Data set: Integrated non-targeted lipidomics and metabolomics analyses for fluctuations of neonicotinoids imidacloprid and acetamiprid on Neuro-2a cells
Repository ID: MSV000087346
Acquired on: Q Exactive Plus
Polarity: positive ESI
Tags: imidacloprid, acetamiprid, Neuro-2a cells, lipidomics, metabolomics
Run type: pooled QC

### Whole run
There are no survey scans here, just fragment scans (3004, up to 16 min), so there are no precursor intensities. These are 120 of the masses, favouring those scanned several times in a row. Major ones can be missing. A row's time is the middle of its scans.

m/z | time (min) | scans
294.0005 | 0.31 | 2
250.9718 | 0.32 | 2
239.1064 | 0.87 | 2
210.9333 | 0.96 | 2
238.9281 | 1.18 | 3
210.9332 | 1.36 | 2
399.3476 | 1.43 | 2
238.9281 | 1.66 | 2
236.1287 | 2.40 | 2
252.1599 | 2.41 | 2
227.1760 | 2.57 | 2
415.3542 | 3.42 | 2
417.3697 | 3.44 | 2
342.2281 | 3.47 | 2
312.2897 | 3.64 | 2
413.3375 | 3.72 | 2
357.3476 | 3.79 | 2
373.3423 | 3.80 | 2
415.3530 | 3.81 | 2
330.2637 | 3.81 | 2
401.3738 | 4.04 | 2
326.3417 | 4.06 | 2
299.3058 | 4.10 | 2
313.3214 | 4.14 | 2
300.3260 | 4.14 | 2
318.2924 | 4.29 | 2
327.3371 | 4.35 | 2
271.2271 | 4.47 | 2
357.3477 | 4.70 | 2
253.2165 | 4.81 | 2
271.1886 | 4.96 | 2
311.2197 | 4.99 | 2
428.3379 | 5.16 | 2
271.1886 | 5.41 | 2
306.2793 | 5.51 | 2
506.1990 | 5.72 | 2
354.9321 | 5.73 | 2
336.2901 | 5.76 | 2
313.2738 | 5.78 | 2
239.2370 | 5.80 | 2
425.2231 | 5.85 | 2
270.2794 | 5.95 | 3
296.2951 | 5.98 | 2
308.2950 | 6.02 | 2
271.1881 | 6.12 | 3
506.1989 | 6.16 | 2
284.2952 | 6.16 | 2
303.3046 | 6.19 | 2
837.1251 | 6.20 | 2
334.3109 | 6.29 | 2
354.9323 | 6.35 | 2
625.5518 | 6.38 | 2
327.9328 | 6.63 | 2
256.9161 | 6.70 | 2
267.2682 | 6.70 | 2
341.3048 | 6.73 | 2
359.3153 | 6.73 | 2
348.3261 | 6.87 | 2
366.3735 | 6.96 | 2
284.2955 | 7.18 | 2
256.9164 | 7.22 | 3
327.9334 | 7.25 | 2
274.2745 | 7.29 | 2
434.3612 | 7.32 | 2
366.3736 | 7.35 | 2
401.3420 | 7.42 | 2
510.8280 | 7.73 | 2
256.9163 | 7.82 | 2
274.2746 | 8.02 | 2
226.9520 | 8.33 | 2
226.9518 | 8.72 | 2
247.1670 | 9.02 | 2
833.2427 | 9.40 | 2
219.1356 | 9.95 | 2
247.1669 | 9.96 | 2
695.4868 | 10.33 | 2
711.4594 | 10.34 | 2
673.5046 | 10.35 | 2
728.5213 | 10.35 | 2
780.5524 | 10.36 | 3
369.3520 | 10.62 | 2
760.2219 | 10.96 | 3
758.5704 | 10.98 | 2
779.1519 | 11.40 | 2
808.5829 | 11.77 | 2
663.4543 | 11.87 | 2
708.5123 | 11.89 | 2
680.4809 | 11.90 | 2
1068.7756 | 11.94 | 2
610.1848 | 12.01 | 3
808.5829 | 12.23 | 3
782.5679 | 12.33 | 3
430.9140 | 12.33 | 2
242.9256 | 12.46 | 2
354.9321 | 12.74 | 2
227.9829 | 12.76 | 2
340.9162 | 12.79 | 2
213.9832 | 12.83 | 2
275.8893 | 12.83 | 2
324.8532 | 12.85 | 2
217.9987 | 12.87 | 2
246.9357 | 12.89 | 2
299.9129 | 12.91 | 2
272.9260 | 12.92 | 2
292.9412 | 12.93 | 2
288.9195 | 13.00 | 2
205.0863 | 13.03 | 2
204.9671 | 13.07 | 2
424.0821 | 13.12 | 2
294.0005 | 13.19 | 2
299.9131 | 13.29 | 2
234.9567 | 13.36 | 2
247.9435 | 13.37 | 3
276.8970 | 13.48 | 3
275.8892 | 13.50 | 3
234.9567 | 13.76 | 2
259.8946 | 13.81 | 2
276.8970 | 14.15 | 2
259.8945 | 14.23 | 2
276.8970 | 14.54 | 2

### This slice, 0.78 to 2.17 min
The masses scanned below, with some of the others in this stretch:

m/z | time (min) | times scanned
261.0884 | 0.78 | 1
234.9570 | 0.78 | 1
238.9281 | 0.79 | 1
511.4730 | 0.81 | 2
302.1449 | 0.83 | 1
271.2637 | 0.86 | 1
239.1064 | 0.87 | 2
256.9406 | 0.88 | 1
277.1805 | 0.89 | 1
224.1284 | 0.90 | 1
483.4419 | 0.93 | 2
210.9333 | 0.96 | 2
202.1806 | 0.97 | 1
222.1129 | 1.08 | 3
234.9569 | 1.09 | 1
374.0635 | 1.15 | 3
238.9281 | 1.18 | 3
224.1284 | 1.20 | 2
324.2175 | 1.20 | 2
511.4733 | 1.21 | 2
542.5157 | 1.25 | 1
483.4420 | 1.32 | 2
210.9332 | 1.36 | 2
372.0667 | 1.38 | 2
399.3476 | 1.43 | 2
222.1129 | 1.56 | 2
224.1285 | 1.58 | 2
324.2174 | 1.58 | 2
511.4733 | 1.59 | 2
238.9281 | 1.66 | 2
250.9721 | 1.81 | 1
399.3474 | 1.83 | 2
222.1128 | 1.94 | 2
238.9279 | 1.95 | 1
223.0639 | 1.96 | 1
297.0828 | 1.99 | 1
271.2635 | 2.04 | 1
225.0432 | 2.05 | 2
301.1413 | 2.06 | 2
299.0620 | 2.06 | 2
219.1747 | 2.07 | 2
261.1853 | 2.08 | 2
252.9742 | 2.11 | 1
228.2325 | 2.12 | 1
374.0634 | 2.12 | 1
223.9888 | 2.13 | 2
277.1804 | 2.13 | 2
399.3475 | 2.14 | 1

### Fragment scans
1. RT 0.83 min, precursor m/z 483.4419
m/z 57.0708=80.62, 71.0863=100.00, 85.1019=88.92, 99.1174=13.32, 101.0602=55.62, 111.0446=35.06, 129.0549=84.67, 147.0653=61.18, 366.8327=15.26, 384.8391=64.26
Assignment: Likely formula C30H58O4 ([M+H]+, ion C30H59O4+). Class: Fatty Acyls.
Fragment ions:
- 57.0708 C4H9+
- 71.0863 C5H11+
- 85.1019 C6H13+
- 99.1174 C7H15+
- 101.0602 C5H9O2+
- 111.0446 C6H7O2+
- 129.0549 C6H9O3+
- 147.0653 C6H11O4+
Possible structures for C30H58O4 [M+H]+ (probability):
- 24% bis(10-methylundecyl) hexanedioate, CC(C)CCCCCCCCCOC(=O)CCCCC(=O)OCCCCCCCCCC(C)C
- 9% didodecyl hexanedioate, CCCCCCCCCCCCOC(=O)CCCCC(=O)OCCCCCCCCCCCC
- 5% bis(2-ethyldecyl) hexanedioate, CCCCCCCCC(CC)COC(=O)CCCCC(=O)OCC(CC)CCCCCCCC
- 4% bis(2-butyloctyl) hexanedioate, CCCCCCC(CCCC)COC(=O)CCCCC(=O)OCC(CCCC)CCCCCC
- 58% other

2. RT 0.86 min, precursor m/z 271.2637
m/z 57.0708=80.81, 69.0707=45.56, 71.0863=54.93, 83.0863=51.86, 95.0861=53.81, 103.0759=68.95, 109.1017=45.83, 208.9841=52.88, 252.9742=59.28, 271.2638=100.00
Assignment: Likely formula C17H34O2 ([M+H]+, ion C17H35O2+). Class: Fatty Acyls.
Fragment ions:
- 57.0708 C4H9+
- 69.0707 C5H9+
- 71.0863 C5H11+
- 83.0863 C6H11+
- 95.0861 C7H11+
- 103.0759 C5H11O2+
- 109.1017 C8H13+
- 271.2638 C17H35O2+ precursor

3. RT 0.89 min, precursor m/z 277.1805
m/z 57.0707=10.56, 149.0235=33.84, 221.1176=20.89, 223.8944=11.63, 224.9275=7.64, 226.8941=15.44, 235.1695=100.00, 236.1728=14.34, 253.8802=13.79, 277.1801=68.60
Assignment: Ion formula C17H25O3+; adduct and structure open.
Fragment ions:
- 57.0707 C4H9+
- 149.0235 C8H5O3+
- 221.1176 C13H17O3+ loss of C4H8
- 235.1695 C15H23O2+ loss of C2H2O
- 277.1801 C17H25O3+ precursor
Possible structures for C17H24O3 [M+H]+ (probability):
- 14% (2,6-ditert-butyl-4-formylphenyl) acetate, CC(=O)Oc1c(C(C)(C)C)cc(C=O)cc1C(C)(C)C
- 6% (2,4-ditert-butyl-6-formylphenyl) acetate, CC(=O)Oc1c(C=O)cc(C(C)(C)C)cc1C(C)(C)C
- 5% 1-(4-hexoxy-2-hydroxy-5-prop-2-enylphenyl)ethanone, C=CCc1cc(C(C)=O)c(O)cc1OCCCCCC
- 75% other

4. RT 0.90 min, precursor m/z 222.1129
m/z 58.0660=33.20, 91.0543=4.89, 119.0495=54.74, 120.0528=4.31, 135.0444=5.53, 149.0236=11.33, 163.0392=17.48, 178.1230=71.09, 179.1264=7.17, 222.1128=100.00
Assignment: Ion formula C12H16NO3+; adduct and structure open.
Fragment ions:
- 58.0660 C3H8N+
- 91.0543 C7H7+
- 119.0495 C8H7O+
- 135.0444 C8H7O2+ loss of C4H9NO
- 149.0236 C8H5O3+ loss of C4H11N
- 163.0392 C9H7O3+ loss of C3H9N
- 178.1230 C11H16NO+ loss of CO2
- 222.1128 C12H16NO3+ precursor
Possible structures for C12H16NO3 [M]+ (probability):
- 9% C[N+](C)(C)CC(=O)c1ccc(C(=O)O)cc1 (in silico)
- 7% C[N+](C)(C)C(C(=O)O)C(=O)c1ccccc1 (in silico)
- 84% other

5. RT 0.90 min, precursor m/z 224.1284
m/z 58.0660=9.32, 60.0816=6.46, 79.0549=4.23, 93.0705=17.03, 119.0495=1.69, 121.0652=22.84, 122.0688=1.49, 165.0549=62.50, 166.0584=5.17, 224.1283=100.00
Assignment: Ion formula C12H18NO3+; adduct and structure open.
Fragment ions:
- 58.0660 C3H8N+
- 60.0816 C3H10N+
- 79.0549 C6H7+
- 93.0705 C7H9+
- 121.0652 C8H9O+
- 165.0549 C9H9O3+ loss of C3H9N
- 224.1283 C12H18NO3+ precursor
Possible structures for C12H18NO3 [M]+ (probability):
- 10% tyrosine betaine, C[N+](C)(C)C(Cc1ccc(O)cc1)C(=O)O
- 5% C[N+](C)(C)CC(OC(=O)O)c1ccccc1 (in silico)
- 85% other

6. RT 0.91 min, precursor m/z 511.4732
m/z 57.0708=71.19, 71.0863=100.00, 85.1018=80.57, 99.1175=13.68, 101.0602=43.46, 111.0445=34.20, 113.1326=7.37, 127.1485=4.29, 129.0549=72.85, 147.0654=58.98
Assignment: Ion formula C32H63O4+; adduct and structure open. Class: Fatty Acyls.
Fragment ions:
- 57.0708 C4H9+
- 71.0863 C5H11+
- 85.1018 C6H13+
- 99.1175 C7H15+
- 101.0602 C5H9O2+
- 111.0445 C6H7O2+
- 113.1326 C8H17+
- 127.1485 C9H19+
- 129.0549 C6H9O3+
- 147.0654 C6H11O4+

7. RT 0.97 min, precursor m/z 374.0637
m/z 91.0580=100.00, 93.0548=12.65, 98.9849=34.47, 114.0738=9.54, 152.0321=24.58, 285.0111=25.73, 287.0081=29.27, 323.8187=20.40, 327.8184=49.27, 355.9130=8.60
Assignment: Low-mass fragments fit 93.0548 C3H9O3+. Formula: undetermined. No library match.

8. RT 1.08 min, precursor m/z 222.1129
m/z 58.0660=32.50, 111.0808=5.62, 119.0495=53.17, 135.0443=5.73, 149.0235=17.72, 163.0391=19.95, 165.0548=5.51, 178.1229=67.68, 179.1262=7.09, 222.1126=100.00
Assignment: Ion formula C12H16NO3+; adduct and structure open.
Fragment ions:
- 58.0660 C3H8N+
- 111.0808 C7H11O+
- 119.0495 C8H7O+
- 135.0443 C8H7O2+ loss of C4H9NO
- 149.0235 C8H5O3+ loss of C4H11N
- 163.0391 C9H7O3+ loss of C3H9N
- 165.0548 C9H9O3+ loss of C3H7N
- 178.1229 C11H16NO+ loss of CO2
- 222.1126 C12H16NO3+ precursor

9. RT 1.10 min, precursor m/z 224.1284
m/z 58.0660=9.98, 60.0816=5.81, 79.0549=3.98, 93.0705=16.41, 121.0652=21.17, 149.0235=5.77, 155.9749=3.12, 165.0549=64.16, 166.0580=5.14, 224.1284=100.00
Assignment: Ion formula C12H18NO3+; adduct and structure open.
Fragment ions:
- 58.0660 C3H8N+
- 60.0816 C3H10N+
- 79.0549 C6H7+
- 93.0705 C7H9+
- 121.0652 C8H9O+
- 165.0549 C9H9O3+ loss of C3H9N
- 224.1284 C12H18NO3+ precursor

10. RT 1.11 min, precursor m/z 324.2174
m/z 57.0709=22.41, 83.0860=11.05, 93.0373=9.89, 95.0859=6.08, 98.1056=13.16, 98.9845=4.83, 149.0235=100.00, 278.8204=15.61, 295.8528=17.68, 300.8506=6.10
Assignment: Likely formula C18H26O4 ([M+NH4]+, ion C18H30NO4+). Class: Benzene and substituted derivatives.
Fragment ions:
- 57.0709 C4H9+
- 83.0860 C6H11+
- 95.0859 C7H11+
- 149.0235 C8H5O3+
Possible structures for C18H26O4 [M+NH4]+ (probability):
- 6% Decyl hydrogen phthalate, CCCCCCCCCCOC(=O)c1ccccc1C(=O)O
- 5% Dipentyl phthalate, CCCCCOC(=O)c1ccccc1C(=O)OCCCCC
- 3% Monoisodecyl phthalate, CC(C)CCCCCCCOC(=O)c1ccccc1C(=O)O
- 86% other

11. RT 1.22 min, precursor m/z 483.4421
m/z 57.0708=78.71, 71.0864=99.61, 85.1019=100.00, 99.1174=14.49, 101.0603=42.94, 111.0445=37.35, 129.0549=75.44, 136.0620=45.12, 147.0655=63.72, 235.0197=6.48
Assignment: Likely formula C30H58O4 ([M+H]+, ion C30H59O4+). Class: Fatty Acyls.
Fragment ions:
- 57.0708 C4H9+
- 71.0864 C5H11+
- 85.1019 C6H13+
- 99.1174 C7H15+
- 101.0603 C5H9O2+
- 111.0445 C6H7O2+
- 129.0549 C6H9O3+
- 147.0655 C6H11O4+
Possible structures for C30H58O4 [M+H]+ (probability):
- 24% bis(10-methylundecyl) hexanedioate, CC(C)CCCCCCCCCOC(=O)CCCCC(=O)OCCCCCCCCCC(C)C
- 9% didodecyl hexanedioate, CCCCCCCCCCCCOC(=O)CCCCC(=O)OCCCCCCCCCCCC
- 5% bis(2-ethyldecyl) hexanedioate, CCCCCCCCC(CC)COC(=O)CCCCC(=O)OCC(CC)CCCCCCCC
- 4% bis(2-butyloctyl) hexanedioate, CCCCCCC(CCCC)COC(=O)CCCCC(=O)OCC(CCCC)CCCCCC
- 58% other

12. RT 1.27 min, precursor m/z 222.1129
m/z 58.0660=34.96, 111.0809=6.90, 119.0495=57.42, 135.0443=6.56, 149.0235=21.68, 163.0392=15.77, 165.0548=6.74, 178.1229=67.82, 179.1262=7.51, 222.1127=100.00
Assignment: Ion formula C12H16NO3+; adduct and structure open.
Fragment ions:
- 58.0660 C3H8N+
- 111.0809 C7H11O+
- 119.0495 C8H7O+
- 135.0443 C8H7O2+ loss of C4H9NO
- 149.0235 C8H5O3+ loss of C4H11N
- 163.0392 C9H7O3+ loss of C3H9N
- 165.0548 C9H9O3+ loss of C3H7N
- 178.1229 C11H16NO+ loss of CO2
- 222.1127 C12H16NO3+ precursor

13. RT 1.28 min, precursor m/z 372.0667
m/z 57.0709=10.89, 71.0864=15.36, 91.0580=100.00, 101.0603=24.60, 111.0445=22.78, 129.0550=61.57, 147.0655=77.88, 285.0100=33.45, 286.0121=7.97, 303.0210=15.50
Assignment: Low-mass fragments fit 129.0550 C6H9O3+, 111.0445 C6H7O2+, 101.0603 C5H9O2+, 71.0864 C5H11+, 57.0709 C4H9+. Tentative formulas, best first: C15H19NO6PS+ 0.38. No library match.

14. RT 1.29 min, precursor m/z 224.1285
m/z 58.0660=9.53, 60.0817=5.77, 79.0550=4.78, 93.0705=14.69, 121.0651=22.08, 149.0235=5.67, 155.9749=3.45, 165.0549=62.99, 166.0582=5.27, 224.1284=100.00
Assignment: Ion formula C12H18NO3+; adduct and structure open.
Fragment ions:
- 58.0660 C3H8N+
- 60.0817 C3H10N+
- 79.0550 C6H7+
- 93.0705 C7H9+
- 121.0651 C8H9O+
- 165.0549 C9H9O3+ loss of C3H9N
- 224.1284 C12H18NO3+ precursor

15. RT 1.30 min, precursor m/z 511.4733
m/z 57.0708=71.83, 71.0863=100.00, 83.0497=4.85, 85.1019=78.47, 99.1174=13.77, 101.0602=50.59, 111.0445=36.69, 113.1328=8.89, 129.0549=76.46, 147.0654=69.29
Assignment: Ion formula C32H63O4+; adduct and structure open. Class: Fatty Acyls.
Fragment ions:
- 57.0708 C4H9+
- 71.0863 C5H11+
- 83.0497 C5H7O+
- 85.1019 C6H13+
- 99.1174 C7H15+
- 101.0602 C5H9O2+
- 111.0445 C6H7O2+
- 113.1328 C8H17+
- 129.0549 C6H9O3+
- 147.0654 C6H11O4+

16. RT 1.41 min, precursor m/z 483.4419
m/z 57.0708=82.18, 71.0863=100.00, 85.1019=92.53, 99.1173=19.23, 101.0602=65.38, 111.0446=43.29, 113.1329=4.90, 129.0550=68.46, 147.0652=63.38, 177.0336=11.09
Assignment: Ion formula C30H59O4+; adduct and structure open. Class: Fatty Acyls.
Fragment ions:
- 57.0708 C4H9+
- 71.0863 C5H11+
- 85.1019 C6H13+
- 99.1173 C7H15+
- 101.0602 C5H9O2+
- 111.0446 C6H7O2+
- 113.1329 C8H17+
- 129.0550 C6H9O3+
- 147.0652 C6H11O4+

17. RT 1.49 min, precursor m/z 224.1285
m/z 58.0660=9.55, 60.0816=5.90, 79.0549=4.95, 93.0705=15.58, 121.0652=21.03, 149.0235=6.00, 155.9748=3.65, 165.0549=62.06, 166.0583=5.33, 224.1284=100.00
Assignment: Ion formula C12H18NO3+; adduct and structure open.
Fragment ions:
- 58.0660 C3H8N+
- 60.0816 C3H10N+
- 79.0549 C6H7+
- 93.0705 C7H9+
- 121.0652 C8H9O+
- 165.0549 C9H9O3+ loss of C3H9N
- 224.1284 C12H18NO3+ precursor

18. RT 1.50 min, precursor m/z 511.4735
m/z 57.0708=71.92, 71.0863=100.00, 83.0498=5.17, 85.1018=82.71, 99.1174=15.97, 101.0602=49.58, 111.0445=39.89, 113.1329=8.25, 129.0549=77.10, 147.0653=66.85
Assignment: Ion formula C32H63O4+; adduct and structure open. Class: Fatty Acyls.
Fragment ions:
- 57.0708 C4H9+
- 71.0863 C5H11+
- 83.0498 C5H7O+
- 85.1018 C6H13+
- 99.1174 C7H15+
- 101.0602 C5H9O2+
- 111.0445 C6H7O2+
- 113.1329 C8H17+
- 129.0549 C6H9O3+
- 147.0653 C6H11O4+

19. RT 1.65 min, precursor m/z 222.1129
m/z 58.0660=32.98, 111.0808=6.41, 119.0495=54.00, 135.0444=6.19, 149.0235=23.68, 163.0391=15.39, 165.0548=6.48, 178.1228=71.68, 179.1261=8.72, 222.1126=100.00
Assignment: Ion formula C12H16NO3+; adduct and structure open.
Fragment ions:
- 58.0660 C3H8N+
- 111.0808 C7H11O+
- 119.0495 C8H7O+
- 135.0444 C8H7O2+ loss of C4H9NO
- 149.0235 C8H5O3+ loss of C4H11N
- 163.0391 C9H7O3+ loss of C3H9N
- 165.0548 C9H9O3+ loss of C3H7N
- 178.1228 C11H16NO+ loss of CO2
- 222.1126 C12H16NO3+ precursor

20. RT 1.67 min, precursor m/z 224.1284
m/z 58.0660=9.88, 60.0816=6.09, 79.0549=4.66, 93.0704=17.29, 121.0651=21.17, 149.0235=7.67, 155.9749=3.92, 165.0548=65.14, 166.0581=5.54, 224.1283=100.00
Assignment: Ion formula C12H18NO3+; adduct and structure open.
Fragment ions:
- 58.0660 C3H8N+
- 60.0816 C3H10N+
- 79.0549 C6H7+
- 93.0704 C7H9+
- 121.0651 C8H9O+
- 165.0548 C9H9O3+ loss of C3H9N
- 224.1283 C12H18NO3+ precursor

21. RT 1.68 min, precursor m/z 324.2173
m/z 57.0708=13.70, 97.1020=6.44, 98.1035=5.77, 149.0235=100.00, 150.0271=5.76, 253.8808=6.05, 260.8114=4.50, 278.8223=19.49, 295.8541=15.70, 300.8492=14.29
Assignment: Likely formula C18H26O4 ([M+NH4]+, ion C18H30NO4+). Class: Benzene and substituted derivatives.
Fragment ions:
- 57.0708 C4H9+
- 97.1020 C7H13+
- 149.0235 C8H5O3+
Possible structures for C18H26O4 [M+NH4]+ (probability):
- 6% Decyl hydrogen phthalate, CCCCCCCCCCOC(=O)c1ccccc1C(=O)O
- 5% Dipentyl phthalate, CCCCCOC(=O)c1ccccc1C(=O)OCCCCC
- 3% Monoisodecyl phthalate, CC(C)CCCCCCCOC(=O)c1ccccc1C(=O)O
- 86% other

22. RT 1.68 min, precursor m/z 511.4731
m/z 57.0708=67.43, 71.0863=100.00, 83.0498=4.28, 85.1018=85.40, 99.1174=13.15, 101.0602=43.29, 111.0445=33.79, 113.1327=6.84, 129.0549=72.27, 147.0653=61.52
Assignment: Ion formula C32H63O4+; adduct and structure open. Class: Fatty Acyls.
Fragment ions:
- 57.0708 C4H9+
- 71.0863 C5H11+
- 83.0498 C5H7O+
- 85.1018 C6H13+
- 99.1174 C7H15+
- 101.0602 C5H9O2+
- 111.0445 C6H7O2+
- 113.1327 C8H17+
- 129.0549 C6H9O3+
- 147.0653 C6H11O4+

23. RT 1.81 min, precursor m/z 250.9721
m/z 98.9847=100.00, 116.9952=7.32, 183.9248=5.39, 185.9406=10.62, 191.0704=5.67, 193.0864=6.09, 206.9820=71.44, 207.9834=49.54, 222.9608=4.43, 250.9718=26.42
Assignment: Reads as inorganic or metal-containing ion.

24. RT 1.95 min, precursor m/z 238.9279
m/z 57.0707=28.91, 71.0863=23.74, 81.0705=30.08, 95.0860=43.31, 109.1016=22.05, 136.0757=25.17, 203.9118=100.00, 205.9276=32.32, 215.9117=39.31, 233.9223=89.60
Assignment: Formula: undetermined. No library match.

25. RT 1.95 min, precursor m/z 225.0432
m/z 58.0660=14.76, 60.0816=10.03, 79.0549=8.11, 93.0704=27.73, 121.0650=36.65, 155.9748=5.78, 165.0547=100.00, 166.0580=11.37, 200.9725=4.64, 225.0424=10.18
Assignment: Low-mass fragments fit 93.0704 C7H9+, 79.0549 C6H7+. Formula: undetermined. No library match.

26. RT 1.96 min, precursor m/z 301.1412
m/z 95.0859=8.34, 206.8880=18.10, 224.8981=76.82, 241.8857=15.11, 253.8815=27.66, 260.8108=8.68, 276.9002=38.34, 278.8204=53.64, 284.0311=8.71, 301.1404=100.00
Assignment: Low-mass fragments fit 95.0859 C7H11+. Formula: undetermined. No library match.

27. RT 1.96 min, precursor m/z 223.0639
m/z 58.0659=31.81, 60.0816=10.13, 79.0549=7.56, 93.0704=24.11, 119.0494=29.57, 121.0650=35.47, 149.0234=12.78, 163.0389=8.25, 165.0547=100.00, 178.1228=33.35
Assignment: Low-mass fragments fit 93.0704 C7H9+, 79.0549 C6H7+, 58.0659 C3H8N+. Formula: undetermined. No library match.

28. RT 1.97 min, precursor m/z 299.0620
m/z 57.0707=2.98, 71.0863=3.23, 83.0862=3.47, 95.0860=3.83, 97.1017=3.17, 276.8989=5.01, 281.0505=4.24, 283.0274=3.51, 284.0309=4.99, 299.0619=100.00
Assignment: Low-mass fragments fit 97.1017 C7H13+, 95.0860 C7H11+, 83.0862 C6H11+, 71.0863 C5H11+, 57.0707 C4H9+. Formula: undetermined. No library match.

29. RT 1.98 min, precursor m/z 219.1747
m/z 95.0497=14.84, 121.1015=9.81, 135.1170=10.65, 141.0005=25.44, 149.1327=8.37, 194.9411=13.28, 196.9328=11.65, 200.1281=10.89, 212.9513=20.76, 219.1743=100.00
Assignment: Best ion formula, uncertain: C15H23O+.

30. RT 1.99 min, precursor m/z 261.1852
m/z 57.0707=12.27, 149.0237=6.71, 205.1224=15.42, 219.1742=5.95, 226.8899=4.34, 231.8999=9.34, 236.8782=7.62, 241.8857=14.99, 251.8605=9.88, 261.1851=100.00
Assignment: Best ion formula, uncertain: C17H25O2+. This spectrum alone may not be enough to confirm it.

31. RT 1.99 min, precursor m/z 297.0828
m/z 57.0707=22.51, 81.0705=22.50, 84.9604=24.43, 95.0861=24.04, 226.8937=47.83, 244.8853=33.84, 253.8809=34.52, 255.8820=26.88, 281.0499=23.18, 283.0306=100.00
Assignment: Low-mass fragments fit 95.0861 C7H11+, 81.0705 C6H9+, 57.0707 C4H9+. Formula: undetermined. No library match.

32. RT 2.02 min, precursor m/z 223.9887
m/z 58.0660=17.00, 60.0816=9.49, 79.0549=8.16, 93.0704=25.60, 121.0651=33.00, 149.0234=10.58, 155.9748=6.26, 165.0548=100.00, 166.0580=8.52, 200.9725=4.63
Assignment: Formula: undetermined. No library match.

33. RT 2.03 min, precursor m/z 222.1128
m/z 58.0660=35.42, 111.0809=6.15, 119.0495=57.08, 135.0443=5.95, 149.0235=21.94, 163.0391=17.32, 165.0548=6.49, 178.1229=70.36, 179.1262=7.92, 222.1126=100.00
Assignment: Ion formula C12H16NO3+; adduct and structure open.
Fragment ions:
- 58.0660 C3H8N+
- 111.0809 C7H11O+
- 119.0495 C8H7O+
- 135.0443 C8H7O2+ loss of C4H9NO
- 149.0235 C8H5O3+ loss of C4H11N
- 163.0391 C9H7O3+ loss of C3H9N
- 165.0548 C9H9O3+ loss of C3H7N
- 178.1229 C11H16NO+ loss of CO2
- 222.1126 C12H16NO3+ precursor

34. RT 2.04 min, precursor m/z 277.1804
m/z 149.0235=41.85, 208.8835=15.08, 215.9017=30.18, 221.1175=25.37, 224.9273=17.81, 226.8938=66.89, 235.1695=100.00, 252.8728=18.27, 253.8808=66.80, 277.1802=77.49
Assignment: Best ion formula, uncertain: C17H25O3+.

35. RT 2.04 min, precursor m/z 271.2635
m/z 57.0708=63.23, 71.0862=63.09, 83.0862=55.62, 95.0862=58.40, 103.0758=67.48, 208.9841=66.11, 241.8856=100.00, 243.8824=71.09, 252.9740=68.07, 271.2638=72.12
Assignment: Likely formula C17H34O2 ([M+H]+, ion C17H35O2+). Class: Fatty Acyls.
Fragment ions:
- 57.0708 C4H9+
- 71.0862 C5H11+
- 83.0862 C6H11+
- 95.0862 C7H11+
- 103.0758 C5H11O2+
- 271.2638 C17H35O2+ precursor

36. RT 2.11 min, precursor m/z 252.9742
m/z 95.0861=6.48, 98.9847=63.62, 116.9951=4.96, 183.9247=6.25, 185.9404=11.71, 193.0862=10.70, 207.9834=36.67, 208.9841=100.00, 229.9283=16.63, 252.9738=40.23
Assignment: Reads as inorganic or metal-containing ion.

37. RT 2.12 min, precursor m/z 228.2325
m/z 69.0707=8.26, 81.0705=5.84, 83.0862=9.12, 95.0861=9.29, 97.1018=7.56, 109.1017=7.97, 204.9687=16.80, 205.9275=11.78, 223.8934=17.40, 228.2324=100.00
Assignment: Ion formula C14H30NO+; adduct and structure open.
Fragment ions:
- 69.0707 C5H9+
- 81.0705 C6H9+
- 83.0862 C6H11+
- 95.0861 C7H11+
- 97.1018 C7H13+
- 109.1017 C8H13+
- 228.2324 C14H30NO+ precursor

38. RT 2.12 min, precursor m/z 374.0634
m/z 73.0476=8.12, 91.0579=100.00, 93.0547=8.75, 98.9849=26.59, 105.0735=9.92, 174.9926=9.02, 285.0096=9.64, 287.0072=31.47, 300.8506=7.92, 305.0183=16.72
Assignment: Low-mass fragments fit 93.0547 C3H9O3+. Formula: undetermined. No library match.

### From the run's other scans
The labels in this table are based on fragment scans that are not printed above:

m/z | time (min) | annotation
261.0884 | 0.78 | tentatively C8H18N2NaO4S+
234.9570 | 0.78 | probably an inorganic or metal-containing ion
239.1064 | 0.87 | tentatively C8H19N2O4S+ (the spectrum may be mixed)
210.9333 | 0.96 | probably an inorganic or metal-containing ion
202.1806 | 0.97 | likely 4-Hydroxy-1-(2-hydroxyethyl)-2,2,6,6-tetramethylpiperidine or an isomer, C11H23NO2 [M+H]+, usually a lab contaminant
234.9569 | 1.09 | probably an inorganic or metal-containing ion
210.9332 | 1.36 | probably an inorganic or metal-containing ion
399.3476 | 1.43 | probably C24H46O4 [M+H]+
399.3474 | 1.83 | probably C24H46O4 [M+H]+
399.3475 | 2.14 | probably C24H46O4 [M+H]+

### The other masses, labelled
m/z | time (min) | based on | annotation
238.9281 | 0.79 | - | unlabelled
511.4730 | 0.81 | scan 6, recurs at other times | C32H63O4+ (perhaps background, or a peak's tail)
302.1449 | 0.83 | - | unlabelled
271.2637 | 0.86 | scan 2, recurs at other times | probably C17H34O2 [M+H]+ (perhaps background, or a peak's tail)
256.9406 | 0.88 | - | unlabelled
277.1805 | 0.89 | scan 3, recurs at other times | C17H25O3+ (perhaps background, or a peak's tail)
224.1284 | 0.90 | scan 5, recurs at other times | C12H18NO3+ (perhaps background, or a peak's tail)
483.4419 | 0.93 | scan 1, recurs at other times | probably C30H58O4 [M+H]+ (perhaps background, or a peak's tail)
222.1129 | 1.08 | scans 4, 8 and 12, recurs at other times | C12H16NO3+ (perhaps background, or a peak's tail)
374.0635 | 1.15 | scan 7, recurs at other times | unlabelled (perhaps background, or a peak's tail)
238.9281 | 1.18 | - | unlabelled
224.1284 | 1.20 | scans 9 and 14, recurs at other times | C12H18NO3+ (perhaps background, or a peak's tail)
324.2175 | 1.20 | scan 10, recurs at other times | probably C18H26O4 [M+NH4]+ (perhaps background, or a peak's tail)
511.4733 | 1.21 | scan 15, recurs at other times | C32H63O4+ (perhaps background, or a peak's tail)
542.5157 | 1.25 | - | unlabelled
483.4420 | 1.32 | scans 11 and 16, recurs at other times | probably C30H58O4 [M+H]+ (perhaps background, or a peak's tail)
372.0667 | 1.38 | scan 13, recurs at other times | unlabelled (perhaps background, or a peak's tail)
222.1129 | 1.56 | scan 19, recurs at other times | C12H16NO3+ (perhaps background, or a peak's tail)
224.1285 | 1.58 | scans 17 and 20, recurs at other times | C12H18NO3+ (perhaps background, or a peak's tail)
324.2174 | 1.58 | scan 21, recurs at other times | probably C18H26O4 [M+NH4]+ (perhaps background, or a peak's tail)
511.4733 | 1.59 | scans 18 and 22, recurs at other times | C32H63O4+ (perhaps background, or a peak's tail)
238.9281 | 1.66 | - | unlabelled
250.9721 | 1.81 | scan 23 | probably an inorganic or metal-containing ion
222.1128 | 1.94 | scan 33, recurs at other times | C12H16NO3+ (perhaps background, or a peak's tail)
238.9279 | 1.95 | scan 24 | unlabelled
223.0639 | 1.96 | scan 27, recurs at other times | unlabelled (perhaps background, or a peak's tail)
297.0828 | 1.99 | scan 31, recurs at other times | unlabelled (perhaps background, or a peak's tail)
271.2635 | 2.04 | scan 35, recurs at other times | probably C17H34O2 [M+H]+ (perhaps background, or a peak's tail)
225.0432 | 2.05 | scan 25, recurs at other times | unlabelled (perhaps background, or a peak's tail)
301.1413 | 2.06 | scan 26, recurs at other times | unlabelled (perhaps background, or a peak's tail)
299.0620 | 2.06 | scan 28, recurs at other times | unlabelled (perhaps background, or a peak's tail)
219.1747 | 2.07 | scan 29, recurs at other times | tentatively C15H23O+ (perhaps background, or a peak's tail)
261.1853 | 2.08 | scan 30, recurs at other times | tentatively C17H25O2+ (perhaps background, or a peak's tail)
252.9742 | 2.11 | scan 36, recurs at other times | probably an inorganic or metal-containing ion (perhaps background, or a peak's tail)
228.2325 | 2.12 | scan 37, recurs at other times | C14H30NO+ (perhaps background, or a peak's tail)
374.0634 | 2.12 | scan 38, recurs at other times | unlabelled (perhaps background, or a peak's tail)
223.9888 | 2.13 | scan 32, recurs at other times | unlabelled (perhaps background, or a peak's tail)
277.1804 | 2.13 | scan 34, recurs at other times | tentatively C17H25O3+ (perhaps background, or a peak's tail)